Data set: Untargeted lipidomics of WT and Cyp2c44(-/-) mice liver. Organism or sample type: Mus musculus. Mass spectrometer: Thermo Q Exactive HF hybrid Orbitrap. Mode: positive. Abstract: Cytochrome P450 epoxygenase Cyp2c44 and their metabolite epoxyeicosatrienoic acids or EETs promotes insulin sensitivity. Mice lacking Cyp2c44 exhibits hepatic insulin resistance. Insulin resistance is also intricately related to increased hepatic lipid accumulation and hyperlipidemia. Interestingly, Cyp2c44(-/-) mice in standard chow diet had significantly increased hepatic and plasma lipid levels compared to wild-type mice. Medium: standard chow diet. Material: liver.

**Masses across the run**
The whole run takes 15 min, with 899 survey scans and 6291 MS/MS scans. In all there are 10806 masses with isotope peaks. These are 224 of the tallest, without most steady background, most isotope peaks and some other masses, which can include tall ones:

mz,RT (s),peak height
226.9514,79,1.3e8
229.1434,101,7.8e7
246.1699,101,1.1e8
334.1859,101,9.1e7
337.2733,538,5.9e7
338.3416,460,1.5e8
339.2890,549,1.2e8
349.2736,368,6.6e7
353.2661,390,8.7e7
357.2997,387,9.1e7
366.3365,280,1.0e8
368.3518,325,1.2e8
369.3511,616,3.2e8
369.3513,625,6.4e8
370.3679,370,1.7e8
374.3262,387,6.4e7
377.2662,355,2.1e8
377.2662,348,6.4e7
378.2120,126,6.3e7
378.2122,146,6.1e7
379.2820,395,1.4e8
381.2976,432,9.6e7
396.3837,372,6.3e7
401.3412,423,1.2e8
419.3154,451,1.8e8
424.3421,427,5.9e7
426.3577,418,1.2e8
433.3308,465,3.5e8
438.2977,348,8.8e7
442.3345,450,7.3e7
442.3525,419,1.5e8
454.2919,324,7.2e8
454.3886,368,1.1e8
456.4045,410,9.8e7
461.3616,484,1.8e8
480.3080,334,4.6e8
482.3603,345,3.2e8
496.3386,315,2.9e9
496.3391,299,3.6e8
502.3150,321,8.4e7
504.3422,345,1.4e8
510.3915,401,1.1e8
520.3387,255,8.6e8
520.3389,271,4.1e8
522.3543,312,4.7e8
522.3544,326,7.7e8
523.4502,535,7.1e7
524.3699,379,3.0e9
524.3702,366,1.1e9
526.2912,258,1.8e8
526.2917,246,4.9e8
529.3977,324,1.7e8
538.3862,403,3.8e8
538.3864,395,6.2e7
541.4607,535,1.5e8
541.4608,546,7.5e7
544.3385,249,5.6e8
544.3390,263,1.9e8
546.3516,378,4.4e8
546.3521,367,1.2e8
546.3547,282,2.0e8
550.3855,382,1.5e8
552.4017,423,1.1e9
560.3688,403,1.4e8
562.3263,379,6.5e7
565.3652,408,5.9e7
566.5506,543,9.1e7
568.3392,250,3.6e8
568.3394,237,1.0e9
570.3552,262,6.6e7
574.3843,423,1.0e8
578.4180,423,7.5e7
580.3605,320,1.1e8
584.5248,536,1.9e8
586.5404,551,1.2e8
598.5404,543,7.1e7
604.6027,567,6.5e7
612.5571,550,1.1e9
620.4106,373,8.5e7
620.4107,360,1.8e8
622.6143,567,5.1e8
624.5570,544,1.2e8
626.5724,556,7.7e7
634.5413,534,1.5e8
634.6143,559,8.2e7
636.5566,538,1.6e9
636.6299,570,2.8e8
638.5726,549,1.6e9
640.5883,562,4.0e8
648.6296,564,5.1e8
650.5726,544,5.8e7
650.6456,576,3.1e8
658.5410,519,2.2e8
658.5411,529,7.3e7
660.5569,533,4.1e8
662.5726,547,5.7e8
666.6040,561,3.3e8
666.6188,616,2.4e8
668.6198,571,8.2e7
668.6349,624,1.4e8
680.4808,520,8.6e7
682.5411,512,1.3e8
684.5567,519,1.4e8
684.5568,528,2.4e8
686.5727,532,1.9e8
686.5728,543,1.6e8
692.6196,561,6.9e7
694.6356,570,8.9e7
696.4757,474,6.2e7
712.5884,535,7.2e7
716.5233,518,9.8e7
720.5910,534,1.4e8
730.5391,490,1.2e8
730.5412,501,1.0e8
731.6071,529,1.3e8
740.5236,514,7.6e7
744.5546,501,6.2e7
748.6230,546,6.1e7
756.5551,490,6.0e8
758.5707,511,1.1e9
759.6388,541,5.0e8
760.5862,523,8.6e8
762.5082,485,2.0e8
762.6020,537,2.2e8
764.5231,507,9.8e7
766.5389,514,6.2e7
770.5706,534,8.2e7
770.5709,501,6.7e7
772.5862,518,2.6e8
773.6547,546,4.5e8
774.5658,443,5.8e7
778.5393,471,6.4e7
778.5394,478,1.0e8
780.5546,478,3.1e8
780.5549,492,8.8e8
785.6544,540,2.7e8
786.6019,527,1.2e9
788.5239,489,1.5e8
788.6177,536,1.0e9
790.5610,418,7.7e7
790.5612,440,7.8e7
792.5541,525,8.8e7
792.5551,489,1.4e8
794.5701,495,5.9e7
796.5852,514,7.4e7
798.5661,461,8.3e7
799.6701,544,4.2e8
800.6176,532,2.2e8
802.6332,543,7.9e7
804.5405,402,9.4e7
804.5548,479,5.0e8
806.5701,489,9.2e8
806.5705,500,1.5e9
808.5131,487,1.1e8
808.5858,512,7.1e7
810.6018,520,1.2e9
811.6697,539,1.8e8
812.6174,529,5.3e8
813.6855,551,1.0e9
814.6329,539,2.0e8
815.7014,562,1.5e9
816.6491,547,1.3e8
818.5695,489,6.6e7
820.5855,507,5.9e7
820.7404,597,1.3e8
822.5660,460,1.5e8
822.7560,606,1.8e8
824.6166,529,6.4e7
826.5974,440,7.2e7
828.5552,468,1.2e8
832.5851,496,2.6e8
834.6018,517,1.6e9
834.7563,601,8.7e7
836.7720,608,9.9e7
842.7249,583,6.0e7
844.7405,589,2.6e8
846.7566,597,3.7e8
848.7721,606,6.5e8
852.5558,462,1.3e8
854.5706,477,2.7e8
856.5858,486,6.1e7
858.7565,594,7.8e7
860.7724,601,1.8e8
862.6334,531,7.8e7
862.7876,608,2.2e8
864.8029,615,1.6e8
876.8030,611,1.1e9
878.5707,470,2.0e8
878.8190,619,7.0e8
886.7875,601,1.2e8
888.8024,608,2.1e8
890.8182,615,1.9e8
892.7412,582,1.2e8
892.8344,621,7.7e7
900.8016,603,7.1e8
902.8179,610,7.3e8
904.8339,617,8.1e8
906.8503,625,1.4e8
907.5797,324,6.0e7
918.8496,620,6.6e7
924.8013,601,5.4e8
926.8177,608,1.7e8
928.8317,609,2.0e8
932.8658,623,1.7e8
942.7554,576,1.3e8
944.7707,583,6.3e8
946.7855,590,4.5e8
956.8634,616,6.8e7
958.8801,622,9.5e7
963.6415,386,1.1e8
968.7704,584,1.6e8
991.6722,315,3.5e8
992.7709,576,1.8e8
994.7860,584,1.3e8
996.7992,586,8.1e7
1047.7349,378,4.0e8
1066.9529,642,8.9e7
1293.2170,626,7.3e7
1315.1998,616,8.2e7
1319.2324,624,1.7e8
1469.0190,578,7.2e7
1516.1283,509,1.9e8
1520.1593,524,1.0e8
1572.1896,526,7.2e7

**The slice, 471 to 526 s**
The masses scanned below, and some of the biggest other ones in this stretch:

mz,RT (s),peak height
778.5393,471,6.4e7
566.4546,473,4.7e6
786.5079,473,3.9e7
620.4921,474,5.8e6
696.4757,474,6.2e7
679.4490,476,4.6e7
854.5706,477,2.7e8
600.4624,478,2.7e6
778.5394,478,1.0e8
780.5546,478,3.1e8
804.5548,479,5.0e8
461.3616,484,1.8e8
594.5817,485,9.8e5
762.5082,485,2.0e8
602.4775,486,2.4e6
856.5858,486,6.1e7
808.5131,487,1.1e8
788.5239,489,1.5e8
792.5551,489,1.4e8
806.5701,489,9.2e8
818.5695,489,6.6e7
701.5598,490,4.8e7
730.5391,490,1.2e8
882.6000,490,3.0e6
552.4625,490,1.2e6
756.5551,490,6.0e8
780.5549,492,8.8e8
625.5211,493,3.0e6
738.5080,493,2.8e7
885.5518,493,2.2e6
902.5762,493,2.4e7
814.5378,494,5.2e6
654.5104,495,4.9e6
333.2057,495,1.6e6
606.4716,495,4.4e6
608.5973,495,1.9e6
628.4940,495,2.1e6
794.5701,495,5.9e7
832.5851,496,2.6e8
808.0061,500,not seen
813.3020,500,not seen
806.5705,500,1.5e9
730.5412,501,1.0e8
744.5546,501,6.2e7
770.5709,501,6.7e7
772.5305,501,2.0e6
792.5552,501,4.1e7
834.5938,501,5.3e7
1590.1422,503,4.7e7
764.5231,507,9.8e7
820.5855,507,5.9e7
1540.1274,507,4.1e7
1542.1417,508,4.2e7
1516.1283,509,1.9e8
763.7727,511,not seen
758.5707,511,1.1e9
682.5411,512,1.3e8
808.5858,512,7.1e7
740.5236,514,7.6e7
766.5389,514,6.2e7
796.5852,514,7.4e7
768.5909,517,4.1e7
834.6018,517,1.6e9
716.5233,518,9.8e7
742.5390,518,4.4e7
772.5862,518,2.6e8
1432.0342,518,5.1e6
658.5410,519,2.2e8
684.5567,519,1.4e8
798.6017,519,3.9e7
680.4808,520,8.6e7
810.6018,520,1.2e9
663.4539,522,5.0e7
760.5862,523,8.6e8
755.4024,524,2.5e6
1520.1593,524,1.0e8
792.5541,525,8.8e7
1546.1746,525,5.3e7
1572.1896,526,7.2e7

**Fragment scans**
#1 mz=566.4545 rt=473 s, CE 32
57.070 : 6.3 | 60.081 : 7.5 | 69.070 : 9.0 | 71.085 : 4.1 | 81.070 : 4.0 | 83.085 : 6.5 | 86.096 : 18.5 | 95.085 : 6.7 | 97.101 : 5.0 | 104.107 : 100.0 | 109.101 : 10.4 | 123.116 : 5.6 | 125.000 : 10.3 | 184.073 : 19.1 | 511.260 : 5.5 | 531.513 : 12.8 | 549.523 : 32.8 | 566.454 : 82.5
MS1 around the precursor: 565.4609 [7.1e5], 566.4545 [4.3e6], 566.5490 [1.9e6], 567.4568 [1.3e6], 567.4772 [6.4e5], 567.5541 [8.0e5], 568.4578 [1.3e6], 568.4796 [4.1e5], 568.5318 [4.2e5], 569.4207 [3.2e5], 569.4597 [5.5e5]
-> Probably LPC O-22:0, C30H64NO6P, as [M+H]+. Confidence 0.77.
Annotated peaks: 566.454 = precursor; 184.073 = C5H15NO4P+; 125.000 = C2H6O4P+; 109.101 = C8H13+; 104.107 = C5H14NO+; 97.101 = C7H13+; 95.085 = C7H11+; 86.096 = C5H12N+; 83.085 = C6H11+; 81.070 = C6H9+; 71.085 = C5H11+; 69.070 = C5H9+; 60.081 = C3H10N+; 57.070 = C4H9+

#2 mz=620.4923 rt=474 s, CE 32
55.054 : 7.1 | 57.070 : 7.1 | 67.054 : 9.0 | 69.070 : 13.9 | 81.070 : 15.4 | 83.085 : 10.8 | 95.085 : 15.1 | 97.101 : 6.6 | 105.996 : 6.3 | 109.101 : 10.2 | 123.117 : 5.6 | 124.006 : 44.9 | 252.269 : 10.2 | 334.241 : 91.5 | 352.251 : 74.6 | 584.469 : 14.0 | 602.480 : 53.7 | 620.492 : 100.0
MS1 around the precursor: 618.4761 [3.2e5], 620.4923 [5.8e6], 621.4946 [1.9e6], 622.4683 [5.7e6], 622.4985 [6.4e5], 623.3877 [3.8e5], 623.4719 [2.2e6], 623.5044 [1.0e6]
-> Tentatively Sulfobacin A, CC(C)CCCCCCCCCCCC(O)CC(=O)NC(CS(=O)(=O)O)C(O)CCCCCCCCCCCC(C)C or a related isomer (C34H69NO6S, [M+H]+). Confidence 0.53.
Annotated peaks: 620.492 = precursor; 602.480 = C34H68NO5S+ (H2O lost); 584.469 = C34H66NO4S+ (2 H2O lost); 352.251 = C17H38NO4S+; 334.241 = C17H36NO3S+; 252.269 = C17H34N+; 124.006 = C2H6NO3S+; 109.101 = C8H13+; 105.996 = C2H4NO2S+; 97.101 = C7H13+; 95.085 = C7H11+; 83.085 = C6H11+; 81.070 = C6H9+; 69.070 = C5H9+; 67.054 = C5H7+; 57.070 = C4H9+; 55.054 = C4H7+

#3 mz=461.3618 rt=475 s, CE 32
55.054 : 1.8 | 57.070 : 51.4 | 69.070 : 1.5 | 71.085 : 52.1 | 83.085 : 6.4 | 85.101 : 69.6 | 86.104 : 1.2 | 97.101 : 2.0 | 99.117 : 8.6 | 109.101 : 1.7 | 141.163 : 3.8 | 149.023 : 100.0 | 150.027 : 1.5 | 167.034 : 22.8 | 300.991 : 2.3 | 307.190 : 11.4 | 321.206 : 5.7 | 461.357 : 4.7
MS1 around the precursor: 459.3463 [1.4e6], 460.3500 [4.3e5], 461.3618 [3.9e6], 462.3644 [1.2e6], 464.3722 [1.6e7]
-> Tentatively CC(C)CCCCCCCCOC(=O)c1ccccc1C(=O)OCCCCCCCC(C)C or a related isomer (C29H48O4, [M+H]+). Confidence 0.51.
Annotated peaks: 461.357 = precursor; 321.206 = C19H29O4+; 307.190 = C18H27O4+; 167.034 = C8H7O4+; 149.023 = C8H5O3+; 99.117 = C7H15+; 85.101 = C6H13+; 83.085 = C6H11+; 71.085 = C5H11+; 57.070 = C4H9+
Structure candidates for C29H48O4 [M+H]+, most likely first: CC(C)CCCCCCCCOC(=O)c1ccccc1C(=O)OCCCCCCCC(C)C: 0.08; 1-O-decyl 2-O-undecyl benzene-1,2-dicarboxylate, CCCCCCCCCCCOC(=O)c1ccccc1C(=O)OCCCCCCCCCC: 0.08; CC(C)CCCCCCCCCCOC(=O)c1ccccc1C(=O)OCCCCCC(C)C: 0.05; 1-O-decyl 2-O-(9-methyldecyl) benzene-1,2-dicarboxylate, CCCCCCCCCCOC(=O)c1ccccc1C(=O)OCCCCCCCCC(C)C: 0.04; 2-O-(8-methylnonyl) 1-O-undecyl benzene-1,2-dicarboxylate, CCCCCCCCCCCOC(=O)c1ccccc1C(=O)OCCCCCCCC(C)C: 0.03; something else: 0.72

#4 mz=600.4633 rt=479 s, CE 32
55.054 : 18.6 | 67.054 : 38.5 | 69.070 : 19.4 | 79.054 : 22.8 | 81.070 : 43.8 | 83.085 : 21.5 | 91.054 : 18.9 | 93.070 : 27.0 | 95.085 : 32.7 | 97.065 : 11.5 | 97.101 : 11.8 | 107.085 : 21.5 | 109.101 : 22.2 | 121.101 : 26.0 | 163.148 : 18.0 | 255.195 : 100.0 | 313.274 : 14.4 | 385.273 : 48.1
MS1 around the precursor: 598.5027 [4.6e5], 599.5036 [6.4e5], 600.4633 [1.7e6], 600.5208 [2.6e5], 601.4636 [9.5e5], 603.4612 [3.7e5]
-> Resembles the [M+NH4]+ spectrum of DG 40:7 (m/z 684.5562); the precursor differs by -C6H12. So [M+NH4]+ of C37H58O5. Suggests C6H12 fewer (shorter chain). The formula is firmer than the structure.
Annotated peaks: 385.273 = C25H37O3+; 255.195 = C15H27O3+; 163.148 = C12H19+; 109.101 = C8H13+; 107.085 = C8H11+; 97.101 = C7H13+; 95.085 = C7H11+; 93.070 = C7H9+; 91.054 = C7H7+; 83.085 = C6H11+; 81.070 = C6H9+; 79.054 = C6H7+; 69.070 = C5H9+; 67.054 = C5H7+; 55.054 = C4H7+

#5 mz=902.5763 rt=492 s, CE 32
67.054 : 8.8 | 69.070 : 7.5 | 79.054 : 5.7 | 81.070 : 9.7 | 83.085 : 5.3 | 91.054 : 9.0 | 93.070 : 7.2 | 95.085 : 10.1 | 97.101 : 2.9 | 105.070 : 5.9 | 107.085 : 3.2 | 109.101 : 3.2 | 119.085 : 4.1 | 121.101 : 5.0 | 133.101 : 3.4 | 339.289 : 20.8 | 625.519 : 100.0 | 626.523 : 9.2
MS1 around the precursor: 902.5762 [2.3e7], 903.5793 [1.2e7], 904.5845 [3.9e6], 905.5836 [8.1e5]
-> PI 38:5, C47H81O13P, [M+NH4]+; phosphatidylinositol by its class-specific fragments.
Annotated peaks: 339.289 = C21H39O3+; 119.085 = C9H11+; 105.070 = C8H9+; 95.085 = C7H11+; 93.070 = C7H9+; 91.054 = C7H7+; 83.085 = C6H11+; 81.070 = C6H9+; 79.054 = C6H7+; 69.070 = C5H9+; 67.054 = C5H7+

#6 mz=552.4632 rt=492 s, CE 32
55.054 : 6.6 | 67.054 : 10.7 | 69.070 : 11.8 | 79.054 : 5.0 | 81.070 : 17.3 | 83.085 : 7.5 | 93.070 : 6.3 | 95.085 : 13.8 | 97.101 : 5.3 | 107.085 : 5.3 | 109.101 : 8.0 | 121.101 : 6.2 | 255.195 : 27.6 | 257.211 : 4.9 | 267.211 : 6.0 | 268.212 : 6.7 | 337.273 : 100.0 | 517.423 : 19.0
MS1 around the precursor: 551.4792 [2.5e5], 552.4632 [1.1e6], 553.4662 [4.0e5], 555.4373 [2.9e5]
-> Fragments are those of a diacylglycerol. Mass fits DG 12:1_18:2, C33H58O5, as [M+NH4]+.
Annotated peaks: 517.423 = C33H57O4+ (H2O + NH3 lost); 337.273 = C21H37O3+; 267.211 = C20H27+; 257.211 = C15H29O3+; 255.195 = C15H27O3+; 109.101 = C8H13+; 107.085 = C8H11+; 97.101 = C7H13+; 95.085 = C7H11+; 93.070 = C7H9+; 83.085 = C6H11+; 81.070 = C6H9+; 79.054 = C6H7+; 69.070 = C5H9+; 67.054 = C5H7+; 55.054 = C4H7+

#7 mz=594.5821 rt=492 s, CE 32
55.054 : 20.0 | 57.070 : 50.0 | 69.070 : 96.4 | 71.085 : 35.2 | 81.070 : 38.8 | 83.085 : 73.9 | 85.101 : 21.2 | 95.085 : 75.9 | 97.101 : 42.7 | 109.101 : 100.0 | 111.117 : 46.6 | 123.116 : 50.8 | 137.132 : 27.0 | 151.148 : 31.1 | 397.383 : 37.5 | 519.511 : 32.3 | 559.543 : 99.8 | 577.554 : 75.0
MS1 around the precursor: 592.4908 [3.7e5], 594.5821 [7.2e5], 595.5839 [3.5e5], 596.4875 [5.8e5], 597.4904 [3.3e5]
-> Composition C38H76NO3+; not identified further. Confidence 0.93.
Annotated peaks: 577.554 = C38H73O3+ (NH3 lost); 559.543 = C38H71O2+ (H2O + NH3 lost); 519.511 = C35H67O2+ (C3H9NO lost); 151.148 = C11H19+; 137.132 = C10H17+; 111.117 = C8H15+; 109.101 = C8H13+; 97.101 = C7H13+; 95.085 = C7H11+; 85.101 = C6H13+; 83.085 = C6H11+; 81.070 = C6H9+; 71.085 = C5H11+; 69.070 = C5H9+; 57.070 = C4H9+; 55.054 = C4H7+

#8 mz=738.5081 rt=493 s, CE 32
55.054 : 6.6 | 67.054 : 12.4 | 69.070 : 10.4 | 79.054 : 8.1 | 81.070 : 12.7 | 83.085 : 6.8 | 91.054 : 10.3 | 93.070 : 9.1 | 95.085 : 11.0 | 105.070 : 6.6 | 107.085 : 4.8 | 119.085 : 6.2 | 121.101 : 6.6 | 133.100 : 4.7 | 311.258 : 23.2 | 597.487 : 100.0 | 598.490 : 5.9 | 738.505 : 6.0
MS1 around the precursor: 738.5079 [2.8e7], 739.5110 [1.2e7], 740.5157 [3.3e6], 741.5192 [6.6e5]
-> phosphatidylethanolamine; PE 36:5; C41H72NO8P; [M+H]+.
Annotated peaks: 738.505 = precursor; 597.487 = C39H65O4+; 311.258 = C19H35O3+; 133.100 = C10H13+; 119.085 = C9H11+; 107.085 = C8H11+; 105.070 = C8H9+; 95.085 = C7H11+; 93.070 = C7H9+; 91.054 = C7H7+; 83.085 = C6H11+; 81.070 = C6H9+; 79.054 = C6H7+; 69.070 = C5H9+; 67.054 = C5H7+; 55.054 = C4H7+

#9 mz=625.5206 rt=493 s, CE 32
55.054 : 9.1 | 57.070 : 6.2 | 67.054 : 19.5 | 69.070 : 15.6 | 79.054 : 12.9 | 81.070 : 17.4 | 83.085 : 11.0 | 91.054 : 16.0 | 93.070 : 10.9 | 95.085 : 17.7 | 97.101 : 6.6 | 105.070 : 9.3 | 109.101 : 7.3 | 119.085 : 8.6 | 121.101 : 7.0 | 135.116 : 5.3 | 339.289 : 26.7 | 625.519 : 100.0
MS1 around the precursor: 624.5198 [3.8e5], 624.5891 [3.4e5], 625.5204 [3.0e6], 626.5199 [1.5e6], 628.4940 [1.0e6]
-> Appears at about the same time as scan 5, whose fragments include this mass, so it may be a piece formed before the scan. Going by this scan only: Ion C41H69O4+, likely [M+H-H2O]+ of C41H70O5; structure open. Confidence 0.91. Likely class: Glycerolipids.
Annotated peaks: 625.519 = precursor; 339.289 = C21H39O3+; 135.116 = C10H15+; 119.085 = C9H11+; 109.101 = C8H13+; 105.070 = C8H9+; 97.101 = C7H13+; 95.085 = C7H11+; 93.070 = C7H9+; 91.054 = C7H7+; 83.085 = C6H11+; 81.070 = C6H9+; 79.054 = C6H7+; 69.070 = C5H9+; 67.054 = C5H7+; 57.070 = C4H9+; 55.054 = C4H7+

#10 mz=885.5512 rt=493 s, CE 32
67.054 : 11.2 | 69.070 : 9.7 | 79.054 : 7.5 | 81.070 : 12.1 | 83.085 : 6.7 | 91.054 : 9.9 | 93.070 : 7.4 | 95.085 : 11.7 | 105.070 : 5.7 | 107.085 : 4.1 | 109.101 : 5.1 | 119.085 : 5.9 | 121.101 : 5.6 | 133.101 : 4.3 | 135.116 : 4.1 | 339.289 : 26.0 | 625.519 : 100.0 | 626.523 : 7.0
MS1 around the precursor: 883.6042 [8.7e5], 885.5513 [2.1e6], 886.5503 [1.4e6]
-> Comes out with scan 5, and the two masses fit one molecule, C47H81O13P, as [M+NH4]+ there and [M+H]+ here. That would make the ion C47H82O13P+.
Annotated peaks: 339.289 = C21H39O3+; 135.116 = C10H15+; 133.101 = C10H13+; 119.085 = C9H11+; 109.101 = C8H13+; 107.085 = C8H11+; 105.070 = C8H9+; 95.085 = C7H11+; 93.070 = C7H9+; 91.054 = C7H7+; 83.085 = C6H11+; 81.070 = C6H9+; 79.054 = C6H7+; 69.070 = C5H9+; 67.054 = C5H7+

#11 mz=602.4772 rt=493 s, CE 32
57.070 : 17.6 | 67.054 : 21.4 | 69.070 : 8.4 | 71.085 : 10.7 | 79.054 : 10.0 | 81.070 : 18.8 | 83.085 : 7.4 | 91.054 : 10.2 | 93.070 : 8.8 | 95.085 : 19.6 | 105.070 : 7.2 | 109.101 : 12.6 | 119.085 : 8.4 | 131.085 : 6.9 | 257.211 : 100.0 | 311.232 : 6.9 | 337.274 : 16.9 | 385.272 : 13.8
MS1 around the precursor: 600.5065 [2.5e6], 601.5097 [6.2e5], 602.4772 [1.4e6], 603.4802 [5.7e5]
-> Lipid: DG 12:0_22:6 (C37H60O5, [M+NH4]+).
Annotated peaks: 385.272 = C25H37O3+; 337.274 = C21H37O3+; 257.211 = C15H29O3+; 131.085 = C10H11+; 119.085 = C9H11+; 109.101 = C8H13+; 105.070 = C8H9+; 95.085 = C7H11+; 93.070 = C7H9+; 91.054 = C7H7+; 83.085 = C6H11+; 81.070 = C6H9+; 79.054 = C6H7+; 71.085 = C5H11+; 69.070 = C5H9+; 67.054 = C5H7+; 57.070 = C4H9+

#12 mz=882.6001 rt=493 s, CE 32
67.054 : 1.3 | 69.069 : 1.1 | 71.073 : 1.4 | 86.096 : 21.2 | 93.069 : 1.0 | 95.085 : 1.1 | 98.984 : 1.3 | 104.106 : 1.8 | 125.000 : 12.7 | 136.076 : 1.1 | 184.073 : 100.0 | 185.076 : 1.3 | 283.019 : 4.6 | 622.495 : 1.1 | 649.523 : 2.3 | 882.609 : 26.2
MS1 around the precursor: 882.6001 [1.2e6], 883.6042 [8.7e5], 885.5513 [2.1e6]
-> Fragments are those of a phosphatidylcholine. Mass fits PC 44:10, C52H84NO8P, as [M+H]+.
Annotated peaks: 882.609 = precursor; 184.073 = C5H15NO4P+; 125.000 = C2H6O4P+; 86.096 = C5H12N+

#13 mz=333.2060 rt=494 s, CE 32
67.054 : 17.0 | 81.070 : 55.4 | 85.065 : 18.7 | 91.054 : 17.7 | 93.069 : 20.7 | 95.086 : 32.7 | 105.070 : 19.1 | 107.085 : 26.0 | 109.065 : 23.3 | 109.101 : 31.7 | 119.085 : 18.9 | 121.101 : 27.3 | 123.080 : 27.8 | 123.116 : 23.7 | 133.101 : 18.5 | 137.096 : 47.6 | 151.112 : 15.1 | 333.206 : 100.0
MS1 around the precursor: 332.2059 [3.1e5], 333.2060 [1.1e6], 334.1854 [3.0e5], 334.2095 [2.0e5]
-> Composition C20H29O4+; not identified further. Confidence 0.99.
Annotated peaks: 333.206 = precursor; 151.112 = C10H15O+; 137.096 = C9H13O+; 133.101 = C10H13+; 119.085 = C9H11+; 109.101 = C8H13+; 109.065 = C7H9O+; 107.085 = C8H11+; 105.070 = C8H9+; 95.086 = C7H11+; 93.069 = C7H9+; 91.054 = C7H7+; 85.065 = C5H9O+; 81.070 = C6H9+; 67.054 = C5H7+

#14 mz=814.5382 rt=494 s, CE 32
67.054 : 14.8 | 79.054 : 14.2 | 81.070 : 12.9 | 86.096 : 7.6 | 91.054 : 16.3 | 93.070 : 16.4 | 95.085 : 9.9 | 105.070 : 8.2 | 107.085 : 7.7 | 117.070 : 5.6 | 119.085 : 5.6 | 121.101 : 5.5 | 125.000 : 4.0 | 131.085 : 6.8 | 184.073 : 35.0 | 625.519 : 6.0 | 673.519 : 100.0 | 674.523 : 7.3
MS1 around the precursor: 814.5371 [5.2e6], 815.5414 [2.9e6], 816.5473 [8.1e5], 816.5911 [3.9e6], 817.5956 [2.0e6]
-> Composition C45H78NNaO8P+; not identified further. Confidence 0.97. Likely class: Glycerophospholipids. Another ion of the same compound would help confirm this.
Annotated peaks: 131.085 = C10H11+; 119.085 = C9H11+; 117.070 = C9H9+; 107.085 = C8H11+; 105.070 = C8H9+; 95.085 = C7H11+; 93.070 = C7H9+; 91.054 = C7H7+; 86.096 = C5H12N+; 81.070 = C6H9+; 79.054 = C6H7+; 67.054 = C5H7+

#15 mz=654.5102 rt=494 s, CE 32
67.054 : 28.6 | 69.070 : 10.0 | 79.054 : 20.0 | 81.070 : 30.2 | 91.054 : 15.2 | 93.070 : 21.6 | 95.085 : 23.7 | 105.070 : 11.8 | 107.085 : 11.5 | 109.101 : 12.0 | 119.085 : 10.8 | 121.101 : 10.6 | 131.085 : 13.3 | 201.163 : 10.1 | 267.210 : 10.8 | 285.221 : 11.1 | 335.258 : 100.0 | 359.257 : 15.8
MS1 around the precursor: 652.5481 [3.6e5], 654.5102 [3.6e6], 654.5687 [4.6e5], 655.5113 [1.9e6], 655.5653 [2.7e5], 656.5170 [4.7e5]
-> Ion C41H68NO5+, likely [M+NH4]+ of C41H64O5; structure open. Confidence 0.97.
Annotated peaks: 359.257 = C23H35O3+; 335.258 = C21H35O3+; 285.221 = C20H29O+; 267.210 = C20H27+; 201.163 = C15H21+; 131.085 = C10H11+; 119.085 = C9H11+; 109.101 = C8H13+; 107.085 = C8H11+; 105.070 = C8H9+; 95.085 = C7H11+; 93.070 = C7H9+; 91.054 = C7H7+; 81.070 = C6H9+; 79.054 = C6H7+; 69.070 = C5H9+; 67.054 = C5H7+

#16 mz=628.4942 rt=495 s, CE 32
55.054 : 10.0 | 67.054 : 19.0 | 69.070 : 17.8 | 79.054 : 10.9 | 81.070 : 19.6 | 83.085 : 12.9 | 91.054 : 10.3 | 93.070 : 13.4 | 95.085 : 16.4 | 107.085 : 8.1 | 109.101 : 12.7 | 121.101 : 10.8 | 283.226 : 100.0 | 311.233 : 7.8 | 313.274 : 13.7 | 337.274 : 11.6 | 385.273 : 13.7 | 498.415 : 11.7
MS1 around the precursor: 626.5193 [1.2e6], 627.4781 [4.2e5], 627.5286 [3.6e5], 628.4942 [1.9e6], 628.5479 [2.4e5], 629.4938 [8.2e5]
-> Lipid: DG 14:1_22:6 (C39H62O5, [M+NH4]+).
Annotated peaks: 498.415 = C29H56NO5+; 385.273 = C25H37O3+; 337.274 = C21H37O3+; 313.274 = C19H37O3+; 283.226 = C17H31O3+; 109.101 = C8H13+; 107.085 = C8H11+; 95.085 = C7H11+; 93.070 = C7H9+; 91.054 = C7H7+; 83.085 = C6H11+; 81.070 = C6H9+; 79.054 = C6H7+; 69.070 = C5H9+; 67.054 = C5H7+; 55.054 = C4H7+

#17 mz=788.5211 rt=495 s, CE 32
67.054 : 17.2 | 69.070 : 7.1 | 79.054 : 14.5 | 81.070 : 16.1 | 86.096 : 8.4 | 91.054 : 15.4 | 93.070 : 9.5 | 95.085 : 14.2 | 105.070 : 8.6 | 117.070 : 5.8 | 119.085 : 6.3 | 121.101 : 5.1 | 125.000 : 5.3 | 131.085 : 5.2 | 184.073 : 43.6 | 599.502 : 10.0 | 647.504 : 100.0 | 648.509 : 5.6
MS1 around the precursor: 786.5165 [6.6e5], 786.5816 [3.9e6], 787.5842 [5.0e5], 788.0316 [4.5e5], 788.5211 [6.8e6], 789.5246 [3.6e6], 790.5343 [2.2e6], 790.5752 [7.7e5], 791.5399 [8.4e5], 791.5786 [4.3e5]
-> Composition C45H75NO8P+; not identified further. Confidence 1.00. Likely class: Glycerophospholipids.
Annotated peaks: 647.504 = C43H67O4+; 599.502 = C39H67O4+; 184.073 = C5H15NO4P+; 131.085 = C10H11+; 125.000 = C2H6O4P+; 119.085 = C9H11+; 117.070 = C9H9+; 105.070 = C8H9+; 95.085 = C7H11+; 93.070 = C7H9+; 91.054 = C7H7+; 86.096 = C5H12N+; 81.070 = C6H9+; 79.054 = C6H7+; 69.070 = C5H9+; 67.054 = C5H7+

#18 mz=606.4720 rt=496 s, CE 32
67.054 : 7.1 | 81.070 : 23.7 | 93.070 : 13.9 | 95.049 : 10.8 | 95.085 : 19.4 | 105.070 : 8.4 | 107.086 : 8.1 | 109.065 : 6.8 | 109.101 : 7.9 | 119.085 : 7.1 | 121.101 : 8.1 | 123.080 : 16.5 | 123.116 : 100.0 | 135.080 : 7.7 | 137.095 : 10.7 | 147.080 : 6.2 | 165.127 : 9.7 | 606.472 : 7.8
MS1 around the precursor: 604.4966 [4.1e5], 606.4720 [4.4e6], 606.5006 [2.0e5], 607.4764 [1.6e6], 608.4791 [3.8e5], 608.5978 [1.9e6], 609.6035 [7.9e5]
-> Ion C36H64NO6+, likely [M+NH4]+ of C36H60O6; structure open. This scan alone may not settle the call. Confidence 0.84.
Annotated peaks: 606.472 = precursor; 165.127 = C11H17O+; 147.080 = C10H11O+; 137.095 = C9H13O+; 135.080 = C9H11O+; 119.085 = C9H11+; 109.101 = C8H13+; 109.065 = C7H9O+; 107.086 = C8H11+; 105.070 = C8H9+; 95.085 = C7H11+; 95.049 = C6H7O+; 93.070 = C7H9+; 81.070 = C6H9+; 67.054 = C5H7+

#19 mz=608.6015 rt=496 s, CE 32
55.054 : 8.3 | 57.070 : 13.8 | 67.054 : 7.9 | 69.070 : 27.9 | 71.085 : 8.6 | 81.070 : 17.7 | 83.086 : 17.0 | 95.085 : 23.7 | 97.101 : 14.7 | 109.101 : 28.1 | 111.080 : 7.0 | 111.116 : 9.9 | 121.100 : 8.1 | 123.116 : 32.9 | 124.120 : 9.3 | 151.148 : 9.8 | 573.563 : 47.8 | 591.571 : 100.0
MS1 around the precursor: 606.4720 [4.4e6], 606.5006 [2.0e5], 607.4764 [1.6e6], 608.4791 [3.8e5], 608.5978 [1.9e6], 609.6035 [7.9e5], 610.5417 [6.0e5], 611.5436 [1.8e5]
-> Mass differences fit NH3 to 591.571, H2O + NH3 to 573.563. Ranked ion formulas (unconfirmed): C39H78NO3+ 0.70. Assuming C39H78NO3+: assigned ions: 591.571 C39H75O3+, 573.563 C39H73O2+, 151.148 C11H19+, 111.116 C8H15+, 111.080 C7H11O+, 109.101 C8H13+, 97.101 C7H13+, 95.085 C7H11+, 83.086 C6H11+, 81.070 C6H9+, 71.085 C5H11+, 69.070 C5H9+, 67.054 C5H7+, 57.070 C4H9+, 55.054 C4H7+.

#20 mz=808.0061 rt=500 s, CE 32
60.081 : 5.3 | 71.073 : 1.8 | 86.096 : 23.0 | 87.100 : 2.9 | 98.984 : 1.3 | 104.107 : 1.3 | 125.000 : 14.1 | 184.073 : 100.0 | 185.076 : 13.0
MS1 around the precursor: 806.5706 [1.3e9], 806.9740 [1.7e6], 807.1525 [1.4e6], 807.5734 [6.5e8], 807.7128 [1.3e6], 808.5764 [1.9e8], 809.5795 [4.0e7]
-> Small ions: 86.096 C5H12N+, 60.081 C3H10N+.

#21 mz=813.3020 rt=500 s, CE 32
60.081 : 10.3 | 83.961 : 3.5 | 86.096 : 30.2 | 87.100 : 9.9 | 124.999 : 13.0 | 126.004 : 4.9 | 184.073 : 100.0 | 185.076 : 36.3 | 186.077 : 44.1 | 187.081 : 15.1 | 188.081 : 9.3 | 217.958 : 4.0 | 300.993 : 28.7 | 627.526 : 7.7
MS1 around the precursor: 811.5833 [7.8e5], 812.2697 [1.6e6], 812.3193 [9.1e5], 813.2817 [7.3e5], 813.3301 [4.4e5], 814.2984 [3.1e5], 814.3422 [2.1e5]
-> Small ions: 86.096 C5H12N+, 60.081 C3H10N+.

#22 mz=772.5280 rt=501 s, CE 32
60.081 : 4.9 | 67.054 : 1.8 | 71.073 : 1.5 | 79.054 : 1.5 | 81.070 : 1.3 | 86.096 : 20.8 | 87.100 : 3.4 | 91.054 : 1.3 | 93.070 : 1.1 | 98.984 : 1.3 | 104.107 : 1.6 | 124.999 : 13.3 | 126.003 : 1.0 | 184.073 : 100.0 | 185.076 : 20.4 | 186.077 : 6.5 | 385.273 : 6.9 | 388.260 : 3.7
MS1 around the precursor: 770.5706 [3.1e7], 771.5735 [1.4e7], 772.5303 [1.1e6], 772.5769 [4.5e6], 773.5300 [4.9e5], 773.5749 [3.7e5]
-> Ion formula probably C45H75NO7P+. Another ion of the same compound would help confirm this. Confidence 0.81. The spectrum may be mixed.
Annotated peaks: 184.073 = C5H15NO4P+; 124.999 = C2H6O4P+; 86.096 = C5H12N+; 60.081 = C3H10N+

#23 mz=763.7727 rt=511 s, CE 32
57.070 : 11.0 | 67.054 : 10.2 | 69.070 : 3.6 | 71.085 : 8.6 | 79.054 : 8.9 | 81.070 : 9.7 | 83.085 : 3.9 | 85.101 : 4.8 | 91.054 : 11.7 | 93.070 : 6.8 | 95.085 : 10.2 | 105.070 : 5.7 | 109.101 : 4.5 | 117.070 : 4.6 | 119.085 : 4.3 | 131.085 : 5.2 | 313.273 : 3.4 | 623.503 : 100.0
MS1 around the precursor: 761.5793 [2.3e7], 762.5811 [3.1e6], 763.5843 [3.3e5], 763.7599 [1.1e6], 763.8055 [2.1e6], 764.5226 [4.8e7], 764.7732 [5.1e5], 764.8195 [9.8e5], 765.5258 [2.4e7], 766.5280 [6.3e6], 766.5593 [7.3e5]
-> Small ions: 131.085 C10H11+, 105.070 C8H9+, 95.085 C7H11+, 93.070 C7H9+, 91.054 C7H7+, 81.070 C6H9+, 79.054 C6H7+, 71.085 C5H11+, 67.054 C5H7+, 57.070 C4H9+.

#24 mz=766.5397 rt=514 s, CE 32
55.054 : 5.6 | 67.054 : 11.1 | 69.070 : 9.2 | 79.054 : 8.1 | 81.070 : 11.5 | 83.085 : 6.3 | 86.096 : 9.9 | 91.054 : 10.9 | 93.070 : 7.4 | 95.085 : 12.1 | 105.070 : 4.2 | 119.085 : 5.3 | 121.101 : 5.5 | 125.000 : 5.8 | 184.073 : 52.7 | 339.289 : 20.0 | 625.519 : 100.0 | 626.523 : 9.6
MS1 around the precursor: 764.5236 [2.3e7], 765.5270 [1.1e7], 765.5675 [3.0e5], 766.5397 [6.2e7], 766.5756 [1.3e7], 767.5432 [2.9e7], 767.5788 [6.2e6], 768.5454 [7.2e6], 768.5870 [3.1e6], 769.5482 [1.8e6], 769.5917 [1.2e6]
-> Ion formula probably C41H78NNaO8P+. Another ion of the same compound would help confirm this. Confidence 0.87.
Annotated peaks: 339.289 = C21H39O3+; 119.085 = C9H11+; 105.070 = C8H9+; 95.085 = C7H11+; 93.070 = C7H9+; 91.054 = C7H7+; 86.096 = C5H12N+; 83.085 = C6H11+; 81.070 = C6H9+; 79.054 = C6H7+; 69.070 = C5H9+; 67.054 = C5H7+; 55.054 = C4H7+

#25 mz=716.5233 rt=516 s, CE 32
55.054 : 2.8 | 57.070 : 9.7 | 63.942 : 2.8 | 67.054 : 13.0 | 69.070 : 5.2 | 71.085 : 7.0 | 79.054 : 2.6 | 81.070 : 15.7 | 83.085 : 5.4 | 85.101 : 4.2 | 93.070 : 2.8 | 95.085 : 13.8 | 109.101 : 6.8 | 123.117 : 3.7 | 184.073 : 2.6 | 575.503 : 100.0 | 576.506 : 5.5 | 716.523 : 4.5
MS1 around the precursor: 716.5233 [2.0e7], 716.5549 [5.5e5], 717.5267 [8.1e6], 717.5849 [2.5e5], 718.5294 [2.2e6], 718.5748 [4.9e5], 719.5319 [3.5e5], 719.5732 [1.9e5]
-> Lipid: PE 34:2 (C39H74NO8P, [M+H]+). Sum composition; the individual chains are not resolved.
Annotated peaks: 716.523 = precursor; 575.503 = C37H67O4+; 109.101 = C8H13+; 95.085 = C7H11+; 85.101 = C6H13+; 83.085 = C6H11+; 81.070 = C6H9+; 71.085 = C5H11+; 69.070 = C5H9+; 67.054 = C5H7+; 57.070 = C4H9+

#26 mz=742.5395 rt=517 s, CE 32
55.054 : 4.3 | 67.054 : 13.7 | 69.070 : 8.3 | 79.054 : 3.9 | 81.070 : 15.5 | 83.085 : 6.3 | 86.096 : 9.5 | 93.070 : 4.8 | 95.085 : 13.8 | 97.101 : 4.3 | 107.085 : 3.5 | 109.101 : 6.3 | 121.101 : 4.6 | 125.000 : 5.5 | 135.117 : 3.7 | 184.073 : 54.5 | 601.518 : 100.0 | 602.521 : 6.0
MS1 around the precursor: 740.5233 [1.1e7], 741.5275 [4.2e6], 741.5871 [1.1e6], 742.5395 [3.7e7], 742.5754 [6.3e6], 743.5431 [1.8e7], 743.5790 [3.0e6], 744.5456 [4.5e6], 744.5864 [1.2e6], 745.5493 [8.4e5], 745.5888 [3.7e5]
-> Ion formula probably C39H78NNaO8P+. Confidence 0.90. Likely class: Glycerophospholipids. Another ion of the same compound would help confirm this.
Annotated peaks: 109.101 = C8H13+; 97.101 = C7H13+; 95.085 = C7H11+; 93.070 = C7H9+; 86.096 = C5H12N+; 83.085 = C6H11+; 81.070 = C6H9+; 69.070 = C5H9+; 67.054 = C5H7+; 55.054 = C4H7+

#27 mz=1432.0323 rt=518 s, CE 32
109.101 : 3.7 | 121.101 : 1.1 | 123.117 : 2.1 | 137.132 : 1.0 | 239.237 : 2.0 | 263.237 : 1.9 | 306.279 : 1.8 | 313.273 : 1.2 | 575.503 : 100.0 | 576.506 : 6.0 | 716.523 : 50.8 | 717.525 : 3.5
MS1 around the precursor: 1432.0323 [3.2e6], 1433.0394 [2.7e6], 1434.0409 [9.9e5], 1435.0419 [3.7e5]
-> Comes out with scan 25, and together they fit one molecule, C39H74NO8P, as [M+H]+ there and [2M+H]+ here. That would make the ion C78H149N2O16P2+.

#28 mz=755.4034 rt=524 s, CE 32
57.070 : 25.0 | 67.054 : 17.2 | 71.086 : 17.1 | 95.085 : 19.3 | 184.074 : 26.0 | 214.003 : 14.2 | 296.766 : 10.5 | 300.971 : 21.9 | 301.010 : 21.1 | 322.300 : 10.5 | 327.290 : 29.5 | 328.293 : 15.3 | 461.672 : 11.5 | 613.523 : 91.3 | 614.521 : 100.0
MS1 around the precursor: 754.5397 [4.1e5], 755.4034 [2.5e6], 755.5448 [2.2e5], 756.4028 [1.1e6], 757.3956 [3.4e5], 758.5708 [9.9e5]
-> Small ions: 95.085 C7H11+, 71.086 C5H11+, 67.054 C5H7+, 57.070 C4H9+.

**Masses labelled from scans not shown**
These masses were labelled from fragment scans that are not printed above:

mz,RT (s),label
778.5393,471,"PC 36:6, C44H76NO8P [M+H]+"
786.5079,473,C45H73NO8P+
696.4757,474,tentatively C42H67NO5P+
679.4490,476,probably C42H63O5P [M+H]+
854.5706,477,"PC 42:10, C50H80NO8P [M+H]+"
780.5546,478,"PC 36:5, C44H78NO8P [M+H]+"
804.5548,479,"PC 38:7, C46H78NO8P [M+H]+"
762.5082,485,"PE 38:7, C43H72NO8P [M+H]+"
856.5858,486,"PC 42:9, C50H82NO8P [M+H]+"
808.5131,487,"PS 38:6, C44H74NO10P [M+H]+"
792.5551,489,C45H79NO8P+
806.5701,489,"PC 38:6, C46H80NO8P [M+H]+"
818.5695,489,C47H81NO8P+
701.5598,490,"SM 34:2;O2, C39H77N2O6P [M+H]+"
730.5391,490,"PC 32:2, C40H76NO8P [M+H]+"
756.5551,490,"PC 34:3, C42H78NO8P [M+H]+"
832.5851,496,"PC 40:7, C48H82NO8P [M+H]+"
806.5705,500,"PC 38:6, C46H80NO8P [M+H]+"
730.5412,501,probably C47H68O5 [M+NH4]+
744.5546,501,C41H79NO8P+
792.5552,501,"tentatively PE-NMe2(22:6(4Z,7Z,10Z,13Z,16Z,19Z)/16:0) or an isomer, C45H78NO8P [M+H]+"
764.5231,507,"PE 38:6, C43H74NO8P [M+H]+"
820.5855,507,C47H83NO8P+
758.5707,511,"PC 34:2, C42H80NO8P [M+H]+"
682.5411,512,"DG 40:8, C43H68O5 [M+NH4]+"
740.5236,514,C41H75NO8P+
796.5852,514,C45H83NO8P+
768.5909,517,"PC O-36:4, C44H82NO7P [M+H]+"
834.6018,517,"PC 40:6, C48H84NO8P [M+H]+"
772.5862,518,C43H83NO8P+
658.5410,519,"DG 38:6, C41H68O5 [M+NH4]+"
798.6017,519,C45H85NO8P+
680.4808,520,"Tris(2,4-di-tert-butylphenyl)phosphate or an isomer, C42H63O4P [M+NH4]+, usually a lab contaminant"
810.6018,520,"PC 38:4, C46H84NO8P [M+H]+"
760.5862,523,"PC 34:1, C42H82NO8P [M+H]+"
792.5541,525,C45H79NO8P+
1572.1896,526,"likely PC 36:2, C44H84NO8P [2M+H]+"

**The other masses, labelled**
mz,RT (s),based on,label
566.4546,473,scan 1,"likely LPC O-22:0, C30H64NO6P [M+H]+"
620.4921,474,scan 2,"tentatively Sulfobacin A or an isomer, C34H69NO6S [M+H]+"
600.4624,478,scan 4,probably C37H58O5 [M+NH4]+
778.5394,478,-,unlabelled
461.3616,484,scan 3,"tentatively CC(C)CCCCCCCCOC(=O)c1ccccc1C(=O)OCCCCCCCC(C)C or an isomer, C29H48O4 [M+H]+, usually a lab contaminant"
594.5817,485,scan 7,C38H76NO3+
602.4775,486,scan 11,"DG 12:0_22:6, C37H60O5 [M+NH4]+"
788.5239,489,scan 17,C45H75NO8P+
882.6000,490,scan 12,"PC 44:10, C52H84NO8P [M+H]+"
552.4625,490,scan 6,"DG 12:1_18:2, C33H58O5 [M+NH4]+"
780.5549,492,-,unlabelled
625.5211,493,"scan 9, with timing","C41H69O4+, probably an in-source fragment of the molecule that gives 902.5762 (PI 38:5)"
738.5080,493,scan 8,"PE 36:5, C41H72NO8P [M+H]+"
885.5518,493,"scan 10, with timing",probably [M+H]+ of the molecule that gives 902.5762 (PI 38:5)
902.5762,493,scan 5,"PI 38:5, C47H81O13P [M+NH4]+"
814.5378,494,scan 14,probably C45H78NNaO8P+
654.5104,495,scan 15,probably C41H64O5 [M+NH4]+
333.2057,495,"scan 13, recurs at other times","C20H29O4+ (perhaps background, or a peak's tail)"
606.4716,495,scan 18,probably C36H60O6 [M+NH4]+
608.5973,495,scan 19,unlabelled
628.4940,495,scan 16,"DG 14:1_22:6, C39H62O5 [M+NH4]+"
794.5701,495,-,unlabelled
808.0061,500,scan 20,unlabelled
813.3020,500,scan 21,unlabelled
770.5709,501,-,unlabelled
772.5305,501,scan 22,tentatively C45H75NO7P+ (the spectrum may be mixed)
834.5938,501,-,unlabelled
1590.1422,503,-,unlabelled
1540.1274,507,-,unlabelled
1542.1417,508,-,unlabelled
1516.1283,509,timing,probably [2M+H]+ of the molecule that gives 758.5707 (PC 34:2)
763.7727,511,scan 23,unlabelled
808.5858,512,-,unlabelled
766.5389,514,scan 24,tentatively C41H78NNaO8P+
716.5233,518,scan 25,"PE 34:2, C39H74NO8P [M+H]+"
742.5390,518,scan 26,tentatively C39H78NNaO8P+
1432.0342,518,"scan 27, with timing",probably [2M+H]+ of the molecule that gives 716.5233 (PE 34:2)
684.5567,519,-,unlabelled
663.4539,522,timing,"probably [M+H]+ of the molecule that gives 680.4808 (Tris(2,4-di-tert-butylphenyl)phosphate or an isomer), usually a lab contaminant"
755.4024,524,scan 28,unlabelled
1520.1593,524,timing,probably [2M+H]+ of the molecule that gives 760.5862 (PC 34:1)
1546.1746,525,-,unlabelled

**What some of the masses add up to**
- At 493 s, 3 masses probably come from one molecule, PI 38:5 (C47H81O13P): 902.5762 [M+NH4]+, 885.5518 [M+H]+ and 625.5211 fragment.
- At 511 s, 2 masses probably come from one molecule, PC 34:2 (C42H80NO8P): 758.5707 [M+H]+ and 1516.1283 [2M+H]+.
- At 518 s, 2 masses probably come from one molecule, PE 34:2 (C39H74NO8P): 716.5233 [M+H]+ and 1432.0342 [2M+H]+.
- At 520 s, 2 masses probably come from one molecule, Tris(2,4-di-tert-butylphenyl)phosphate or an isomer (C42H63O4P), usually a lab contaminant: 680.4808 [M+NH4]+ and 663.4539 [M+H]+.
- At 523 s, 2 masses probably come from one molecule, PC 34:1 (C42H82NO8P): 760.5862 [M+H]+ and 1520.1593 [2M+H]+.